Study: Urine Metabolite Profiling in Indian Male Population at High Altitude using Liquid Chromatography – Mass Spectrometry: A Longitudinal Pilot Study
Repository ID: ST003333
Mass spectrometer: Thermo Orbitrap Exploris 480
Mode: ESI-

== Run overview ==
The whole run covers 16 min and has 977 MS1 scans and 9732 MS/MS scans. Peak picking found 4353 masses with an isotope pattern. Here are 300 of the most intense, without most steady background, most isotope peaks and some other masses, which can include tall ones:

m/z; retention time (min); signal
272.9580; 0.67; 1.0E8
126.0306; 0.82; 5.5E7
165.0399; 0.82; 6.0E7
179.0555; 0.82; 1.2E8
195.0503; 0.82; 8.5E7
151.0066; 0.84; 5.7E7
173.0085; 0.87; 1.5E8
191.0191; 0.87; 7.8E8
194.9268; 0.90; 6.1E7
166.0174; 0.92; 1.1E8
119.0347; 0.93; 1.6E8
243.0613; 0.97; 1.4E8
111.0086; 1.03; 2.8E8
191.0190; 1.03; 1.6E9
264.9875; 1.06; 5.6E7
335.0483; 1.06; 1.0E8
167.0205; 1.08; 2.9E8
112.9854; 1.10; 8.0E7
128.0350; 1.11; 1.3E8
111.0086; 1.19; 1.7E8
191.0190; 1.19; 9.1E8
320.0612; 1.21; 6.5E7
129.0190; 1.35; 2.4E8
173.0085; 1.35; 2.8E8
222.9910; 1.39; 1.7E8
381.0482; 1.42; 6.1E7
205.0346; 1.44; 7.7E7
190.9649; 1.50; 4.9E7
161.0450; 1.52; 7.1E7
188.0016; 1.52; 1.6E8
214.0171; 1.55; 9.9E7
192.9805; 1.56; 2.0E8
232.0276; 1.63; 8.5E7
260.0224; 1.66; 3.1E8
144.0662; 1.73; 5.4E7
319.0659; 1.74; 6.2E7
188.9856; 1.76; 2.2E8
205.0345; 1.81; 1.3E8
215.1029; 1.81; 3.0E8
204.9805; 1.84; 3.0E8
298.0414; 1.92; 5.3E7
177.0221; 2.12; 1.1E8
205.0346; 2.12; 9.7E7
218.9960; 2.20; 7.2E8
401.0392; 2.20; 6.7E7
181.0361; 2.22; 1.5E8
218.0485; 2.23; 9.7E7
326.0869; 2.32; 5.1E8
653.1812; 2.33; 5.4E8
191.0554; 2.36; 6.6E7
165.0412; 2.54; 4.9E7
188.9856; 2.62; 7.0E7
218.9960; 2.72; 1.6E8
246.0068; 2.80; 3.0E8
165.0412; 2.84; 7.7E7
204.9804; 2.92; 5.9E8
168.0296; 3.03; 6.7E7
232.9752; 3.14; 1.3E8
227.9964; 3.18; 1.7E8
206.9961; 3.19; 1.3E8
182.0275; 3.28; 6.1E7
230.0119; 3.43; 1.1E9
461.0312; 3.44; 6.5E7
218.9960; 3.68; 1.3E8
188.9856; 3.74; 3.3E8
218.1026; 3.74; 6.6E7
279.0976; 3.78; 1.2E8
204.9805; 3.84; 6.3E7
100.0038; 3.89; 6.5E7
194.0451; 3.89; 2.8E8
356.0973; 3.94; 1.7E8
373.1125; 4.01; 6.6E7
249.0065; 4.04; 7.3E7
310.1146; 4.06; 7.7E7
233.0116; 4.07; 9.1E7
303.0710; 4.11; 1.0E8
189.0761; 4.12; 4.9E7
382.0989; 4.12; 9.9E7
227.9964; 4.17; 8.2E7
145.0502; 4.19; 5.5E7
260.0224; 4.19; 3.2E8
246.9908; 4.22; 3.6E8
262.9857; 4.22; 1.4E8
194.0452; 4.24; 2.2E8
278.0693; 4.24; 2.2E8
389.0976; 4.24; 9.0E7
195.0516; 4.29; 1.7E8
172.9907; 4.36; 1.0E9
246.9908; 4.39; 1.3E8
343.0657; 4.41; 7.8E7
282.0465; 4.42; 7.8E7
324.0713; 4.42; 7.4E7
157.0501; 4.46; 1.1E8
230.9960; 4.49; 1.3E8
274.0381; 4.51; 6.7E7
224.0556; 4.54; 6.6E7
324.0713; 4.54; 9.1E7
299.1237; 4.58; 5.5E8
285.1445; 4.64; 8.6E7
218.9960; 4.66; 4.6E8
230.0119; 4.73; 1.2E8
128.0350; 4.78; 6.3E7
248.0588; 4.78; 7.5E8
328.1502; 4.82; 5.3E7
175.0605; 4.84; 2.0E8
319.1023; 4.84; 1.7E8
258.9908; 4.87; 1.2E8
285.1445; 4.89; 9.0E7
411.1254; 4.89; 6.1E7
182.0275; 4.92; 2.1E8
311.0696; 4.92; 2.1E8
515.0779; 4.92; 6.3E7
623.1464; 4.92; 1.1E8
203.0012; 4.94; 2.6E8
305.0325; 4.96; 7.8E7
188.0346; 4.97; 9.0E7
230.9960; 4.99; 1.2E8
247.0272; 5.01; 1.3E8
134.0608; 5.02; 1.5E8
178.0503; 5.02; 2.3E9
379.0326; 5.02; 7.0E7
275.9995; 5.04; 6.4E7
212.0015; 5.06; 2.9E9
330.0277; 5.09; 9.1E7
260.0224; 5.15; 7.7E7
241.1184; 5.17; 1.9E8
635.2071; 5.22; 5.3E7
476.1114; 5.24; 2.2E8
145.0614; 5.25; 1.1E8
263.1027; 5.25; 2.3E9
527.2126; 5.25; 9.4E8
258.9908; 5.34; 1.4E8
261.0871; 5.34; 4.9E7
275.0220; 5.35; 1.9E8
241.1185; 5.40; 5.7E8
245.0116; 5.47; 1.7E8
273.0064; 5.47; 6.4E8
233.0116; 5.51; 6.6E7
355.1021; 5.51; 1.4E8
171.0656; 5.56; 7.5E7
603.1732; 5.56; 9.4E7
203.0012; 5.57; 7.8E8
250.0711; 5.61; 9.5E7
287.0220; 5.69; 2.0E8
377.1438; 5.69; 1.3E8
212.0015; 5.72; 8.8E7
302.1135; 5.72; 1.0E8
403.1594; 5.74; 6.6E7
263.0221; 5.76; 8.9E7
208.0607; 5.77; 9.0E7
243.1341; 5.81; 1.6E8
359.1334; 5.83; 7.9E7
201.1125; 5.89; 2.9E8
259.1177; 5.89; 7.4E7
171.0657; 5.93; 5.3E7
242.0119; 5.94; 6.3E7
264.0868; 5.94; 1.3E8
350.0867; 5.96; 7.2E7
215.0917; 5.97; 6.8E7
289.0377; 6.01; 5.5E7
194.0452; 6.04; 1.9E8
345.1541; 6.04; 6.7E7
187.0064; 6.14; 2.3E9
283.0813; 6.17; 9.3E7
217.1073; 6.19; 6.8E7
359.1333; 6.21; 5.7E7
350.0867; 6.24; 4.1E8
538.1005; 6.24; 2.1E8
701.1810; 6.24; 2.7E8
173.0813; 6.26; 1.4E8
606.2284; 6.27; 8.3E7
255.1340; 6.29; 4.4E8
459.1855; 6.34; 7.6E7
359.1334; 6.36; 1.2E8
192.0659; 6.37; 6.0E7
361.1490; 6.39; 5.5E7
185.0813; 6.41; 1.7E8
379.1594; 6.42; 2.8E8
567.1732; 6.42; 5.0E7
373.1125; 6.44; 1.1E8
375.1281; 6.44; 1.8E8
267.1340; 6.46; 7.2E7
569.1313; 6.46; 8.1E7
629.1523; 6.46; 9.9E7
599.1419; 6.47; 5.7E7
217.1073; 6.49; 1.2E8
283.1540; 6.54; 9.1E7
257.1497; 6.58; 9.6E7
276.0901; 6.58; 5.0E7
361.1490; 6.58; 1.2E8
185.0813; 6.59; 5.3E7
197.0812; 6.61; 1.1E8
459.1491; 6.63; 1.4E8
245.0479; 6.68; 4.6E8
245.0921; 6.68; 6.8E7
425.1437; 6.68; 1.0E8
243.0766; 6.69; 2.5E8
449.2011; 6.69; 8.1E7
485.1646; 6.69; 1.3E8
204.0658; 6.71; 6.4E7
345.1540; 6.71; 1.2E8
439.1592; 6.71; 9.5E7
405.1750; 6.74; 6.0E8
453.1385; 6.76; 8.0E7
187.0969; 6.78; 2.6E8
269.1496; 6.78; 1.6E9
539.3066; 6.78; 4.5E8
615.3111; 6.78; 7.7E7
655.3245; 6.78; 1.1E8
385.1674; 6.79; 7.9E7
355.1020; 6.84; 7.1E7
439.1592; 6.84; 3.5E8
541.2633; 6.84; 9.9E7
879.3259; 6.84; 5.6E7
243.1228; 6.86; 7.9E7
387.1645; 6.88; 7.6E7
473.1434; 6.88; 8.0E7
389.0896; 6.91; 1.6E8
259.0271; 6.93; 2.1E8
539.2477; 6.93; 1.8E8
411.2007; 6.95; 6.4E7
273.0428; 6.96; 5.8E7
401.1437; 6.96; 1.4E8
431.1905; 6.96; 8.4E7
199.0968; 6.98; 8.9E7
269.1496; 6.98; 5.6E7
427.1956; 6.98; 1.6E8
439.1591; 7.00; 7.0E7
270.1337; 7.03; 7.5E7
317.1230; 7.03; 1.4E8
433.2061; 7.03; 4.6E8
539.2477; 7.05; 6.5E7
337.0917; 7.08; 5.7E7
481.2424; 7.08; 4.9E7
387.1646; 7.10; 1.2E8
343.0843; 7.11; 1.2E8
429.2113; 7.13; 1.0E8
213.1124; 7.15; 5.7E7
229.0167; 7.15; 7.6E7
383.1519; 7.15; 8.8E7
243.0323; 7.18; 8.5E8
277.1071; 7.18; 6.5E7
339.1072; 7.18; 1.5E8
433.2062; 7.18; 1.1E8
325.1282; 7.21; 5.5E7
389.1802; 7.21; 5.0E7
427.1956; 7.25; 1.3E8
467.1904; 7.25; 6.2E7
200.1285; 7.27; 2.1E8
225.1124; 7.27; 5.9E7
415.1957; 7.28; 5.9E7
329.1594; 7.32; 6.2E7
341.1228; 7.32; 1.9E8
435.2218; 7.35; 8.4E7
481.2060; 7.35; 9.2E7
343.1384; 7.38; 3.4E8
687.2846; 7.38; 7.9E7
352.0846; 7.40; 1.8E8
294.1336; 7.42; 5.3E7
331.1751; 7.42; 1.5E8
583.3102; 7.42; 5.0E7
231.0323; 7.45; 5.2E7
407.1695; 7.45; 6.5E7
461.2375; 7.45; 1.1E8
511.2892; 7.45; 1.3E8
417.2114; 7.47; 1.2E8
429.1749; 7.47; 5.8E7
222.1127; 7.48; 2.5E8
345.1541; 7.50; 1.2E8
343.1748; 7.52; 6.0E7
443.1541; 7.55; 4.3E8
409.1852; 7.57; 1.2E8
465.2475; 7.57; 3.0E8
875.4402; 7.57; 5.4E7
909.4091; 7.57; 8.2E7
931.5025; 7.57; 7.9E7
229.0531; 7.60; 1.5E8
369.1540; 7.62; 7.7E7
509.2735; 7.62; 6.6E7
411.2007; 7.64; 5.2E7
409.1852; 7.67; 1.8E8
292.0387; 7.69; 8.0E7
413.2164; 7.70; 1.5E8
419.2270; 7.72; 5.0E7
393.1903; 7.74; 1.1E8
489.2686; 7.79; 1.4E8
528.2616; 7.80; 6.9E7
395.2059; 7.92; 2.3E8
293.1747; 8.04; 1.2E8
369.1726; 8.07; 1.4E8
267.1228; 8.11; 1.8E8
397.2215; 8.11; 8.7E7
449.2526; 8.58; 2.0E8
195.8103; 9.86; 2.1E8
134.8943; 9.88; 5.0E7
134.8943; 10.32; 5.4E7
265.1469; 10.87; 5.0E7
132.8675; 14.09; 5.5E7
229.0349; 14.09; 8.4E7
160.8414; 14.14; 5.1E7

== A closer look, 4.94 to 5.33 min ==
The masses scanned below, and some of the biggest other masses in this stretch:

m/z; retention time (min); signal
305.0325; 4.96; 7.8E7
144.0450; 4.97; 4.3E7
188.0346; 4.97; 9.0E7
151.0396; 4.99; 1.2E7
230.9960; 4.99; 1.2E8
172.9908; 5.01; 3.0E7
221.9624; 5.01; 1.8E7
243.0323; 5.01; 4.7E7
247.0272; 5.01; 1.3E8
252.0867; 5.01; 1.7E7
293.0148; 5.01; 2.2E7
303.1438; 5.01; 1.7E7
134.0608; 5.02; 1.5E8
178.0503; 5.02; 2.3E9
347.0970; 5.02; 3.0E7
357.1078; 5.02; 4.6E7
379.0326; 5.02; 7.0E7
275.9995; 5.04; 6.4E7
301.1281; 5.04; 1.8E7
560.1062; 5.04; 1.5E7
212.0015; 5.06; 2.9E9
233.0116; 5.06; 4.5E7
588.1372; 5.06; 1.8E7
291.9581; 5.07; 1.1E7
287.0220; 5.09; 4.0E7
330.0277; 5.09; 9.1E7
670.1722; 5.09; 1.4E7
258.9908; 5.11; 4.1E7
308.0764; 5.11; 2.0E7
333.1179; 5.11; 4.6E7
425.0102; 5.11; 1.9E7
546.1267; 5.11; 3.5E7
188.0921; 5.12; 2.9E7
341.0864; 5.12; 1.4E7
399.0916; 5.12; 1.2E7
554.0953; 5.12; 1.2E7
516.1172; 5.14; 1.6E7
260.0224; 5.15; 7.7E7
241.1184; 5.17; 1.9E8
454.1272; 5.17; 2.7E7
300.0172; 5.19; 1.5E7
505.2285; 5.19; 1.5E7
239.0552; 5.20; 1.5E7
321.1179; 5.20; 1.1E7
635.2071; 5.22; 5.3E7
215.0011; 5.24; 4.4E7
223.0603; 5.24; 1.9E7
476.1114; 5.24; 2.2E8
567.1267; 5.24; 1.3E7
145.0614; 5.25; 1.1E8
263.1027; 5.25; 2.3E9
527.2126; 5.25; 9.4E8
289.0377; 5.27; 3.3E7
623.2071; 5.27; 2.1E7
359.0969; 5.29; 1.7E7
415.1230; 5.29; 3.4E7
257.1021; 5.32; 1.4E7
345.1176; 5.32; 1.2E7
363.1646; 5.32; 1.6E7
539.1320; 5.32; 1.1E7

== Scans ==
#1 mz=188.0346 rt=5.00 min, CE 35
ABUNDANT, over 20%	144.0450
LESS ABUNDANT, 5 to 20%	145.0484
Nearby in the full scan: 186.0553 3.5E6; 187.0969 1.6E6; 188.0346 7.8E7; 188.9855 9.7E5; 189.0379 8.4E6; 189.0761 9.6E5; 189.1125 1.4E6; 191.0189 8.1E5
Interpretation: Ion C10H6NO3-, likely [M-H]- of C10H7NO3; structure open.
Peaks:
  m/z 144.0450 C9H6NO-
Structure candidates for C10H7NO3 [M-H]-, most likely first:
  Kynurenic acid, O=C(O)c1cc(=O)c2ccccc2[nH]1: 0.36
  4-oxo-1H-quinoline-3-carboxylic acid, O=C(O)c1cnc2ccccc2c1O: 0.04
  something else: 0.60

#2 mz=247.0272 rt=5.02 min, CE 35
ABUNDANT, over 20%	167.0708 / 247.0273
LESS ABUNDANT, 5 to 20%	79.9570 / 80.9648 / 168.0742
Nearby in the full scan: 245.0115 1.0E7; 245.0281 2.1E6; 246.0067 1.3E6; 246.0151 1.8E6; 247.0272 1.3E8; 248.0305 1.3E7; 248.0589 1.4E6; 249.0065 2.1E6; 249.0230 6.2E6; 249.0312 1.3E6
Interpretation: Ion C9H11O6S-, likely [M-H]- of C9H12O6S; structure open. Likely class: Organic sulfuric acids and derivatives.
Peaks:
  m/z 247.0273 C9H11O6S- precursor
  m/z 167.0708 C9H11O3-
  m/z 80.9648 HO3S-

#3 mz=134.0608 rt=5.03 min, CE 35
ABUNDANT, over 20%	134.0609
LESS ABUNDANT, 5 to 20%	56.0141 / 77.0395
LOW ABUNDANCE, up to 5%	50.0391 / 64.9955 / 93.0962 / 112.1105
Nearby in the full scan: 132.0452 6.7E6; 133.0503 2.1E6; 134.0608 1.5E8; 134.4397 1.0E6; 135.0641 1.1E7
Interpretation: Composition C8H8NO-; not identified further. Possibly formed in the source.
Peaks:
  m/z 134.0609 C8H8NO- precursor
  m/z 77.0395 C6H5-
  m/z 56.0141 C2H2NO-

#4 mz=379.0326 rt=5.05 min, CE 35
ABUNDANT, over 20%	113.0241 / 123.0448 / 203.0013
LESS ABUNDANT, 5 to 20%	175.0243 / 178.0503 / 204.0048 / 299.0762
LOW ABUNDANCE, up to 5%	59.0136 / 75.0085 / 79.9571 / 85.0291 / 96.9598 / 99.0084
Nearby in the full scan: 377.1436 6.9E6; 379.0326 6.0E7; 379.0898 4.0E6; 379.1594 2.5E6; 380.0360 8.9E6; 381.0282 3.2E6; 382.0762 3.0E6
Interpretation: Ion C13H15O11S-, likely [M-H]- of C13H16O11S; structure open. Likely class: Organooxygen compounds.
Peaks:
  m/z 299.0762 C13H15O8-
  m/z 203.0013 C7H7O5S-
  m/z 175.0243 C6H7O6-
  m/z 123.0448 C7H7O2-
  m/z 113.0241 C5H5O3-
  m/z 96.9598 HO4S-
  m/z 85.0291 C4H5O2-
  m/z 75.0085 C2H3O3-

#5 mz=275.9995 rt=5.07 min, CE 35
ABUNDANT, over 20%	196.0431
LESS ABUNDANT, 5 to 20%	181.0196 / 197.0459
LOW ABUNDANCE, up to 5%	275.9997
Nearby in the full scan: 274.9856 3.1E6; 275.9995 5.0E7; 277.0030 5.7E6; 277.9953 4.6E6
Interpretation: Ion C9H10NO5S2-, likely [M-H]- of C9H11NO5S2; structure open.
Peaks:
  m/z 275.9997 C9H10NO5S2- precursor
  m/z 196.0431 C9H10NO2S-
  m/z 181.0196 C8H7NO2S-•
Structure candidates for C9H11NO5S2 [M-H]-, most likely first:
  3-(methylthio)acetaminophen sulfate, CSc1cc(NC(C)=O)ccc1OS(=O)(=O)O: 0.18
  something else: 0.82

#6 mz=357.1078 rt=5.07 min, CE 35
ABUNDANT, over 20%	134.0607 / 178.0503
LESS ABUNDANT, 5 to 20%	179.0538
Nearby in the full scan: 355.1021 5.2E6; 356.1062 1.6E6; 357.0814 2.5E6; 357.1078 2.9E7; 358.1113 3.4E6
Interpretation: Composition C18H17N2O6-; not identified further.
Peaks:
  m/z 178.0503 C9H8NO3-
  m/z 134.0607 C8H8NO-

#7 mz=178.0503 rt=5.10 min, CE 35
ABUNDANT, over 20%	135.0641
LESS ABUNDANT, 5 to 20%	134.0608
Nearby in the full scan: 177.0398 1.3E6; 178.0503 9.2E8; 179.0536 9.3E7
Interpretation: Composition C9H8NO3-; not identified further. Much of the strong signal is not assigned to this ion.

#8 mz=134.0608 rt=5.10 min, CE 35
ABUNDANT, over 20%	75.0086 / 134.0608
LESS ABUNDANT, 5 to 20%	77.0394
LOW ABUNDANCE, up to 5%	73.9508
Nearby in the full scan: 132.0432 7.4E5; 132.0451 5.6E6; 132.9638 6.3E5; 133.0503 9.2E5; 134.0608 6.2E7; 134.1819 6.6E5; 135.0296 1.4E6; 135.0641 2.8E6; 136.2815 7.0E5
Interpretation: Comes out with scan 7, whose fragments include this mass, so it may be a piece broken off in the ion source. Without that clue: Composition C8H8NO-; not identified further. This scan alone may not settle the call.

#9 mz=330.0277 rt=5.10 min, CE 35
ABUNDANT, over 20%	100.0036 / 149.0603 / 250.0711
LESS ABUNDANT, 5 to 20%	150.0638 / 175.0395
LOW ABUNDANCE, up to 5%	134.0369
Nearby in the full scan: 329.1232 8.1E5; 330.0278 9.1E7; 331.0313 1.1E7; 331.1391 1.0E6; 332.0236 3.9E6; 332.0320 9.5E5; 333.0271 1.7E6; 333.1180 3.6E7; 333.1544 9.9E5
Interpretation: Ion C12H12NO8S-, likely [M-H]- of C12H13NO8S; structure open. Likely class: Carboxylic acids and derivatives.
Peaks:
  m/z 250.0711 C12H12NO5-
  m/z 175.0395 C10H7O3-
  m/z 149.0603 C9H9O2-
  m/z 100.0036 C3H2NO3-
Structure candidates for C12H13NO8S [M-H]-, most likely first:
  COc1cc(C=CC(=O)NCC(=O)O)ccc1OS(=O)(=O)O (in silico): 0.11
  something else: 0.89

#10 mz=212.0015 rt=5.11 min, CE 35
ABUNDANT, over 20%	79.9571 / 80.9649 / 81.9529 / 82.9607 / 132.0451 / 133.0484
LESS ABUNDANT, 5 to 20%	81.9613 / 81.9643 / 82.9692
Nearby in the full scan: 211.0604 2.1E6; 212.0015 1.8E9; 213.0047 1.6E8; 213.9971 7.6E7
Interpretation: Likely Indoxyl sulfate, O=S(=O)(O)Oc1c[nH]c2ccccc12 (C8H7NO4S, [M-H]-).
Peaks:
  m/z 132.0451 C8H6NO- (piece *Oc1c[nH]c2ccccc12)
  m/z 80.9649 HO3S-
Structure candidates for C8H7NO4S [M-H]-, most likely first:
  Indoxyl sulfate, O=S(=O)(O)Oc1c[nH]c2ccccc12: 0.87
  something else: 0.13

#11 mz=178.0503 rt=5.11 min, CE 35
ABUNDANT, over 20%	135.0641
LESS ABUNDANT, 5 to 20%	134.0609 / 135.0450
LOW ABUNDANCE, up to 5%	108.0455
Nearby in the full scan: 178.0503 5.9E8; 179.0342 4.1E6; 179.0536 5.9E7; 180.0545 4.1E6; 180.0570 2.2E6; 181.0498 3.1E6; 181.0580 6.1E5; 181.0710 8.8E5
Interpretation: Composition C9H8NO3-; not identified further. Much of the strong signal is not assigned to this ion.

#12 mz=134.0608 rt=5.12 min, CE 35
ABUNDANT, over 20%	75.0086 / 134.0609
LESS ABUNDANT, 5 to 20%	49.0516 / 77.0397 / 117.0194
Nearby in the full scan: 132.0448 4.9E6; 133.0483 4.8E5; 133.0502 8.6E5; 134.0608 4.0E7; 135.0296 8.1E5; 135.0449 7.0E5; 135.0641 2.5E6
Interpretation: Appears at about the same time as scan 7, which has this ion among its fragments, so it may be a piece formed before the scan. Without that clue: Composition C8H8NO-; not identified further. This scan alone may not settle the call.

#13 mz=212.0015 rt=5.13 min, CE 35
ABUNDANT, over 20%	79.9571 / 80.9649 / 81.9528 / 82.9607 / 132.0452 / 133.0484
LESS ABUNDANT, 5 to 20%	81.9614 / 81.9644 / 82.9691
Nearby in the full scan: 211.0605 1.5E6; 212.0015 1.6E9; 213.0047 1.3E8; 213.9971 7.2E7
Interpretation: Likely Indoxyl sulfate, O=S(=O)(O)Oc1c[nH]c2ccccc12 (C8H7NO4S, [M-H]-).
Peaks:
  m/z 132.0452 C8H6NO- (piece *Oc1c[nH]c2ccccc12)
  m/z 80.9649 HO3S-
Structure candidates for C8H7NO4S [M-H]-, most likely first:
  Indoxyl sulfate, O=S(=O)(O)Oc1c[nH]c2ccccc12: 0.87
  something else: 0.13

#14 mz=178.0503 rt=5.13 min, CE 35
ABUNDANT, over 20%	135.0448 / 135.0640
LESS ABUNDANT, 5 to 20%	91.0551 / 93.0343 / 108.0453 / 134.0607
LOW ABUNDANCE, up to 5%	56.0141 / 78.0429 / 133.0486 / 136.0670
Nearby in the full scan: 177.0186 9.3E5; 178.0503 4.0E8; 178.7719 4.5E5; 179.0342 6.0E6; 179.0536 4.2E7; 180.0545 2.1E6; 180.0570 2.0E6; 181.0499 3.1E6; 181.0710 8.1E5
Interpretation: Composition C9H8NO3-; not identified further. Much of the strong signal is not assigned to this ion.

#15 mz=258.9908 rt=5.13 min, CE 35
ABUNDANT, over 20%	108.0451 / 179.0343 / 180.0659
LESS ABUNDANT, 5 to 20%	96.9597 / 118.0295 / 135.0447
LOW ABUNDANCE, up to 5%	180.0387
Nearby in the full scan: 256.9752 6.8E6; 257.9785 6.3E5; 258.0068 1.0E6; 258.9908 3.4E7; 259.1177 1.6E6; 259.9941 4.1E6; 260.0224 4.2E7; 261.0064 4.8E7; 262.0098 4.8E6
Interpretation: Ion C9H7O7S-, likely [M-H]- of C9H8O7S; structure open. Much of the strong signal is not assigned to this ion.

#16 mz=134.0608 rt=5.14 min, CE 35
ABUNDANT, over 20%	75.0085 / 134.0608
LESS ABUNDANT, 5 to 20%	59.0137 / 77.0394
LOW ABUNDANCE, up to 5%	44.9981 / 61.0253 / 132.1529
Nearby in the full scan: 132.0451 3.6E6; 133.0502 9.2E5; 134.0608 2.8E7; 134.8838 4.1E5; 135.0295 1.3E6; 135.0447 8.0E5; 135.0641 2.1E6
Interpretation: Elutes with scan 7, whose fragments include this mass, so it may be a piece formed before the scan. From this scan alone: Composition C8H8NO-; not identified further. This scan alone may not settle the call.

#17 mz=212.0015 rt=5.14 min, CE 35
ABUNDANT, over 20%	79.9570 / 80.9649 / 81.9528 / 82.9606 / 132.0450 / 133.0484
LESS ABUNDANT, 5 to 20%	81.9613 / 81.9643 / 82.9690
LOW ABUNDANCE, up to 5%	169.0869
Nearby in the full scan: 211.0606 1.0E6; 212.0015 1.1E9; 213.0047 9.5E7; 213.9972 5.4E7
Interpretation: Likely Indoxyl sulfate, O=S(=O)(O)Oc1c[nH]c2ccccc12 (C8H7NO4S, [M-H]-). Likely class: Organic sulfuric acids and derivatives.
Peaks:
  m/z 132.0450 C8H6NO- (piece *Oc1c[nH]c2ccccc12)
  m/z 80.9649 HO3S-
Structure candidates for C8H7NO4S [M-H]-, most likely first:
  Indoxyl sulfate, O=S(=O)(O)Oc1c[nH]c2ccccc12: 0.87
  something else: 0.13

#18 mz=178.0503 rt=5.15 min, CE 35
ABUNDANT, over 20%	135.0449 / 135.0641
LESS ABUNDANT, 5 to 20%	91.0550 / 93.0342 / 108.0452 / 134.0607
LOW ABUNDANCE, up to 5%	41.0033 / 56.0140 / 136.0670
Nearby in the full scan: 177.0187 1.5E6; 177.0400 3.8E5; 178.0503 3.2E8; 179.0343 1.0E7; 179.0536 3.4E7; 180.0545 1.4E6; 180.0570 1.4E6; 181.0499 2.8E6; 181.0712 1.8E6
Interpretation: Composition C9H8NO3-; not identified further. Much of the strong signal is not assigned to this ion.

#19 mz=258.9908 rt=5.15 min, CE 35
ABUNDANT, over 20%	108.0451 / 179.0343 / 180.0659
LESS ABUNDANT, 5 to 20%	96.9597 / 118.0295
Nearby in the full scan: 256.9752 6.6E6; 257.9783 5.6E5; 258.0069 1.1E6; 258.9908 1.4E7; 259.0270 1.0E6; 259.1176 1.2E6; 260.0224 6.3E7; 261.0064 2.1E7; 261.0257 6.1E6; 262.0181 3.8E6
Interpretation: Ion C9H7O7S-, likely [M-H]- of C9H8O7S; structure open. Much of the strong signal is not assigned to this ion.

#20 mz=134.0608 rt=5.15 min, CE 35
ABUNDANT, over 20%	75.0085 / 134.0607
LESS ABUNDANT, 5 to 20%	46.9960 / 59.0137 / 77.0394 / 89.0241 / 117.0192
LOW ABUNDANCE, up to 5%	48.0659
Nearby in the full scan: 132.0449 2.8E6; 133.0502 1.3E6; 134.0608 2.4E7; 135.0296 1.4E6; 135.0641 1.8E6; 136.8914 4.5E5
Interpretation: Elutes with scan 7, whose fragments include this mass, so it may be a piece broken off in the ion source. From this scan alone: Composition C8H8NO-; not identified further. This scan alone may not settle the call. Much of the strong signal is not assigned to this ion.

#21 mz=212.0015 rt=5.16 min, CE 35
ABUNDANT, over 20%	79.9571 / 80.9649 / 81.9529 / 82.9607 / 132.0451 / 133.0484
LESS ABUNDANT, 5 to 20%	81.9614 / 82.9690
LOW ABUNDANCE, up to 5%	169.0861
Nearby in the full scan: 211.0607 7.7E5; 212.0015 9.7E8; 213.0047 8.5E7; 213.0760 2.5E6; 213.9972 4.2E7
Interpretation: Likely Indoxyl sulfate, O=S(=O)(O)Oc1c[nH]c2ccccc12 (C8H7NO4S, [M-H]-). Likely class: Organic sulfuric acids and derivatives.
Peaks:
  m/z 132.0451 C8H6NO- (piece *Oc1c[nH]c2ccccc12)
  m/z 80.9649 HO3S-
Structure candidates for C8H7NO4S [M-H]-, most likely first:
  Indoxyl sulfate, O=S(=O)(O)Oc1c[nH]c2ccccc12: 0.87
  something else: 0.13

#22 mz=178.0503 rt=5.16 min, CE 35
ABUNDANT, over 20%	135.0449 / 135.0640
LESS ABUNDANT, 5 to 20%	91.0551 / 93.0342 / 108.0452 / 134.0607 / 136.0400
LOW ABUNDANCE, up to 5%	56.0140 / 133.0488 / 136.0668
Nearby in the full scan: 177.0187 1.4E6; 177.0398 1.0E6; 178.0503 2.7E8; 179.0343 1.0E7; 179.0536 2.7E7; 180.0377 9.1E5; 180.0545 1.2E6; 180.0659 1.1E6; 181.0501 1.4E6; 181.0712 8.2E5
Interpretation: Composition C9H8NO3-; not identified further. Much of the strong signal is not assigned to this ion.

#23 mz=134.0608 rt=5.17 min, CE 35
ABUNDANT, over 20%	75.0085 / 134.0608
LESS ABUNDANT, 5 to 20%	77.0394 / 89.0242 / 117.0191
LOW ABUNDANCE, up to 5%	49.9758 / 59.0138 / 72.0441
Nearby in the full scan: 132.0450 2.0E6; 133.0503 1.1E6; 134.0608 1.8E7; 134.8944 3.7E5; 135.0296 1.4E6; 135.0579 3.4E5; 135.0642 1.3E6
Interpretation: Elutes with scan 7, whose fragments include this mass, so it may be a piece formed before the scan. Going by this scan only: Composition C8H8NO-; not identified further. This scan alone may not settle the call.

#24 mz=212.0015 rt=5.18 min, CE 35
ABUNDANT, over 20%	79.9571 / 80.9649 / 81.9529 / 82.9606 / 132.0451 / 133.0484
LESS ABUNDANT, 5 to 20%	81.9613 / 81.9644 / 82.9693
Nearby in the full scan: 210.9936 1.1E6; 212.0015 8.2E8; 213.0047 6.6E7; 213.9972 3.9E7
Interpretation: Likely Indoxyl sulfate, O=S(=O)(O)Oc1c[nH]c2ccccc12 (C8H7NO4S, [M-H]-).
Peaks:
  m/z 132.0451 C8H6NO- (piece *Oc1c[nH]c2ccccc12)
  m/z 80.9649 HO3S-
Structure candidates for C8H7NO4S [M-H]-, most likely first:
  Indoxyl sulfate, O=S(=O)(O)Oc1c[nH]c2ccccc12: 0.87
  something else: 0.13

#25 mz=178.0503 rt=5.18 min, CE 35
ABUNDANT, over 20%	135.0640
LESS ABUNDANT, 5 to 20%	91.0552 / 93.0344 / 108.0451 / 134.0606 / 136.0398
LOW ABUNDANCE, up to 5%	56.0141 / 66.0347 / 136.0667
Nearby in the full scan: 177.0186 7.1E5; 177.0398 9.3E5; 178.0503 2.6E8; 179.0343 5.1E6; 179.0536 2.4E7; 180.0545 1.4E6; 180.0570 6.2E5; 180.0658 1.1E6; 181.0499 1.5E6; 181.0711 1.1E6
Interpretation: Composition C9H8NO3-; not identified further. Much of the strong signal is not assigned to this ion.

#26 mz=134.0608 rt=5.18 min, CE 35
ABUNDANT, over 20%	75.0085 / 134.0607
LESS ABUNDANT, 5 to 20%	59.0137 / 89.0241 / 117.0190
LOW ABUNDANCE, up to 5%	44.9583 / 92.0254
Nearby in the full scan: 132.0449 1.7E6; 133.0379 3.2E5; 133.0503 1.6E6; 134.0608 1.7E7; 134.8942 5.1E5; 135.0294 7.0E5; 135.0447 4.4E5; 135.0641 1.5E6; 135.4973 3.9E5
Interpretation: Comes out with scan 7, which has this ion among its fragments, so it may be a piece formed before the scan. Without that clue: Composition C8H8NO-; not identified further. This scan alone may not settle the call. Much of the strong signal is not assigned to this ion.

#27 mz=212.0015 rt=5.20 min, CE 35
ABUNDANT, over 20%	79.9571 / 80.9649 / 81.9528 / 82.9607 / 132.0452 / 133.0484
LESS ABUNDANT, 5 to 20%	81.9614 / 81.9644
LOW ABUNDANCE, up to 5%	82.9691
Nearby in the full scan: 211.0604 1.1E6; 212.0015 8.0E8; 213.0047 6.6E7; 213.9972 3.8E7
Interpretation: Likely Indoxyl sulfate, O=S(=O)(O)Oc1c[nH]c2ccccc12 (C8H7NO4S, [M-H]-). Likely class: Organic sulfuric acids and derivatives.
Peaks:
  m/z 132.0452 C8H6NO- (piece *Oc1c[nH]c2ccccc12)
  m/z 80.9649 HO3S-
Structure candidates for C8H7NO4S [M-H]-, most likely first:
  Indoxyl sulfate, O=S(=O)(O)Oc1c[nH]c2ccccc12: 0.87
  something else: 0.13

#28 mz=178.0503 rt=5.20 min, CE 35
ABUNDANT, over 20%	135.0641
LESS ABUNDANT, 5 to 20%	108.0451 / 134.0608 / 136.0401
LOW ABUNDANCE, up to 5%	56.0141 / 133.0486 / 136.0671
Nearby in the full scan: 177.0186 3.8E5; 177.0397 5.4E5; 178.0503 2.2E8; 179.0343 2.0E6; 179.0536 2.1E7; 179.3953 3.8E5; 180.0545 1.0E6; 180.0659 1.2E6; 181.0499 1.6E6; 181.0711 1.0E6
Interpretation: Composition C9H8NO3-; not identified further. Much of the strong signal is not assigned to this ion.

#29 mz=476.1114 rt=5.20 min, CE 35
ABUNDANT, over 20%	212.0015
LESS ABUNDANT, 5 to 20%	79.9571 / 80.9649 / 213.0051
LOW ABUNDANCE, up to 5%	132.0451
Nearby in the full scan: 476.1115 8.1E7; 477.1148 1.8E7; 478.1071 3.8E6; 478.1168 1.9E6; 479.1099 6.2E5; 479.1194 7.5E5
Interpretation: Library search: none. Ranked ion formulas (unconfirmed): C21H22N3O8S- 0.77. If right, neutral C21H23N3O8S, [M-H]-. Assuming C21H22N3O8S-: assigned ions: 212.0015 C8H6NO4S-, 132.0451 C8H6NO-, 80.9649 HO3S-.

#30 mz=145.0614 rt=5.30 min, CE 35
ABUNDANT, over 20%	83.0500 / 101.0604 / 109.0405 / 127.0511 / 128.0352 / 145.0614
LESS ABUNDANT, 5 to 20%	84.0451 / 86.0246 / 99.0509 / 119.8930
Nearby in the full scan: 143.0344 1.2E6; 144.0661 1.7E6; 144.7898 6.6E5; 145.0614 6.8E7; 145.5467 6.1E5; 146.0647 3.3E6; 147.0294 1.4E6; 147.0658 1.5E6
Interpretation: Formula C5H10N2O3, ion [M-H]-. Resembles Glutamine (C(N)(=O)CCC(N)C(=O)O) but not peak for peak; possibly an isomer. The spectrum does not separate it from Ala-gly (CC(N)C(=O)NCC(=O)O). (Organic acids and derivatives > Carboxylic acids and derivatives).
Peaks:
  m/z 145.0614 C5H9N2O3- precursor
  m/z 128.0352 C5H6NO3-
  m/z 127.0511 C5H7N2O2-
  m/z 109.0405 C5H5N2O-
  m/z 84.0451 C4H6NO-

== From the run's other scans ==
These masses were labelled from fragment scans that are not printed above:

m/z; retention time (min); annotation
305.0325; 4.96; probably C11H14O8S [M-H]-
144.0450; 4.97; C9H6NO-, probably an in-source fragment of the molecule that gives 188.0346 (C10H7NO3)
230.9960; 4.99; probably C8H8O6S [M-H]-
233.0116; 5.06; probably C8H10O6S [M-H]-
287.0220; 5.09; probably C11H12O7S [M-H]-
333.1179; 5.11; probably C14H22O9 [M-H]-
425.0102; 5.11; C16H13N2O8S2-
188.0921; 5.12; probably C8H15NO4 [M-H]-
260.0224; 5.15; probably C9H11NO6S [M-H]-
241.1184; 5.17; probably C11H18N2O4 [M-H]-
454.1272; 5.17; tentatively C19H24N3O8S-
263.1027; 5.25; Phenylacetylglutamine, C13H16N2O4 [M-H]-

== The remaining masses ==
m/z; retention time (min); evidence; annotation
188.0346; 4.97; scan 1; probably C10H7NO3 [M-H]-
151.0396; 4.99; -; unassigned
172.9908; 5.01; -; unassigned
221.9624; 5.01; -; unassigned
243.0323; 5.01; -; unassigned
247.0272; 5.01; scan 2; probably C9H12O6S [M-H]-
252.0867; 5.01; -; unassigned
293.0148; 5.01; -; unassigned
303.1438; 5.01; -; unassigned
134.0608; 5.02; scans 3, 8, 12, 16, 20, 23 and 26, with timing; C8H8NO-, probably an in-source fragment of the molecule that gives 178.0503 (C9H8NO3-)
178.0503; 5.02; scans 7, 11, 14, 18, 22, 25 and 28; probably C9H8NO3- (the spectrum may be mixed)
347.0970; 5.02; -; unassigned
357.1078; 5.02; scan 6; C18H17N2O6-
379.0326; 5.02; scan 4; probably C13H16O11S [M-H]-
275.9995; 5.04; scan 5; probably C9H11NO5S2 [M-H]-
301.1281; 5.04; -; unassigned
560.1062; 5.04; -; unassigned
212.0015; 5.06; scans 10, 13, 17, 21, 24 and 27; likely Indoxyl sulfate, C8H7NO4S [M-H]-
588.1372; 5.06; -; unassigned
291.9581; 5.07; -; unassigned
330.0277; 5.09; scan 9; probably C12H13NO8S [M-H]-
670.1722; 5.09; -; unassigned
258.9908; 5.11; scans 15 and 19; probably C9H8O7S [M-H]- (the spectrum may be mixed)
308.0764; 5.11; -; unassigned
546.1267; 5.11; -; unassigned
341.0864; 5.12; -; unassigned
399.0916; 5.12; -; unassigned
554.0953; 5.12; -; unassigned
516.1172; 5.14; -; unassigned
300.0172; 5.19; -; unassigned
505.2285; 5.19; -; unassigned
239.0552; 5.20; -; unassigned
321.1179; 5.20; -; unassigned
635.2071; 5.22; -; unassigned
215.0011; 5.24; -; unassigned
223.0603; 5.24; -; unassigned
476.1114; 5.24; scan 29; unassigned
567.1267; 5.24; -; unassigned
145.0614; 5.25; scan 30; tentatively Glutamine or an isomer, C5H10N2O3 [M-H]-
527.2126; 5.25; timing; probably [2M-H]- of the molecule that gives 263.1027 (Phenylacetylglutamine)
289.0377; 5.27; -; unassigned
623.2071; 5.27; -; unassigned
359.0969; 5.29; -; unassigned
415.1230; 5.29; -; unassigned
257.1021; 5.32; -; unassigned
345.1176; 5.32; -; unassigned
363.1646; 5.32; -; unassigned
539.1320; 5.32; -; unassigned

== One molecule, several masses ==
- At 4.97 min, 2 masses probably come from one molecule, C10H7NO3: 188.0346 [M-H]- and 144.0450 fragment.
- At 5.25 min, 2 masses probably come from one molecule, Phenylacetylglutamine (C13H16N2O4): 263.1027 [M-H]- and 527.2126 [2M-H]-.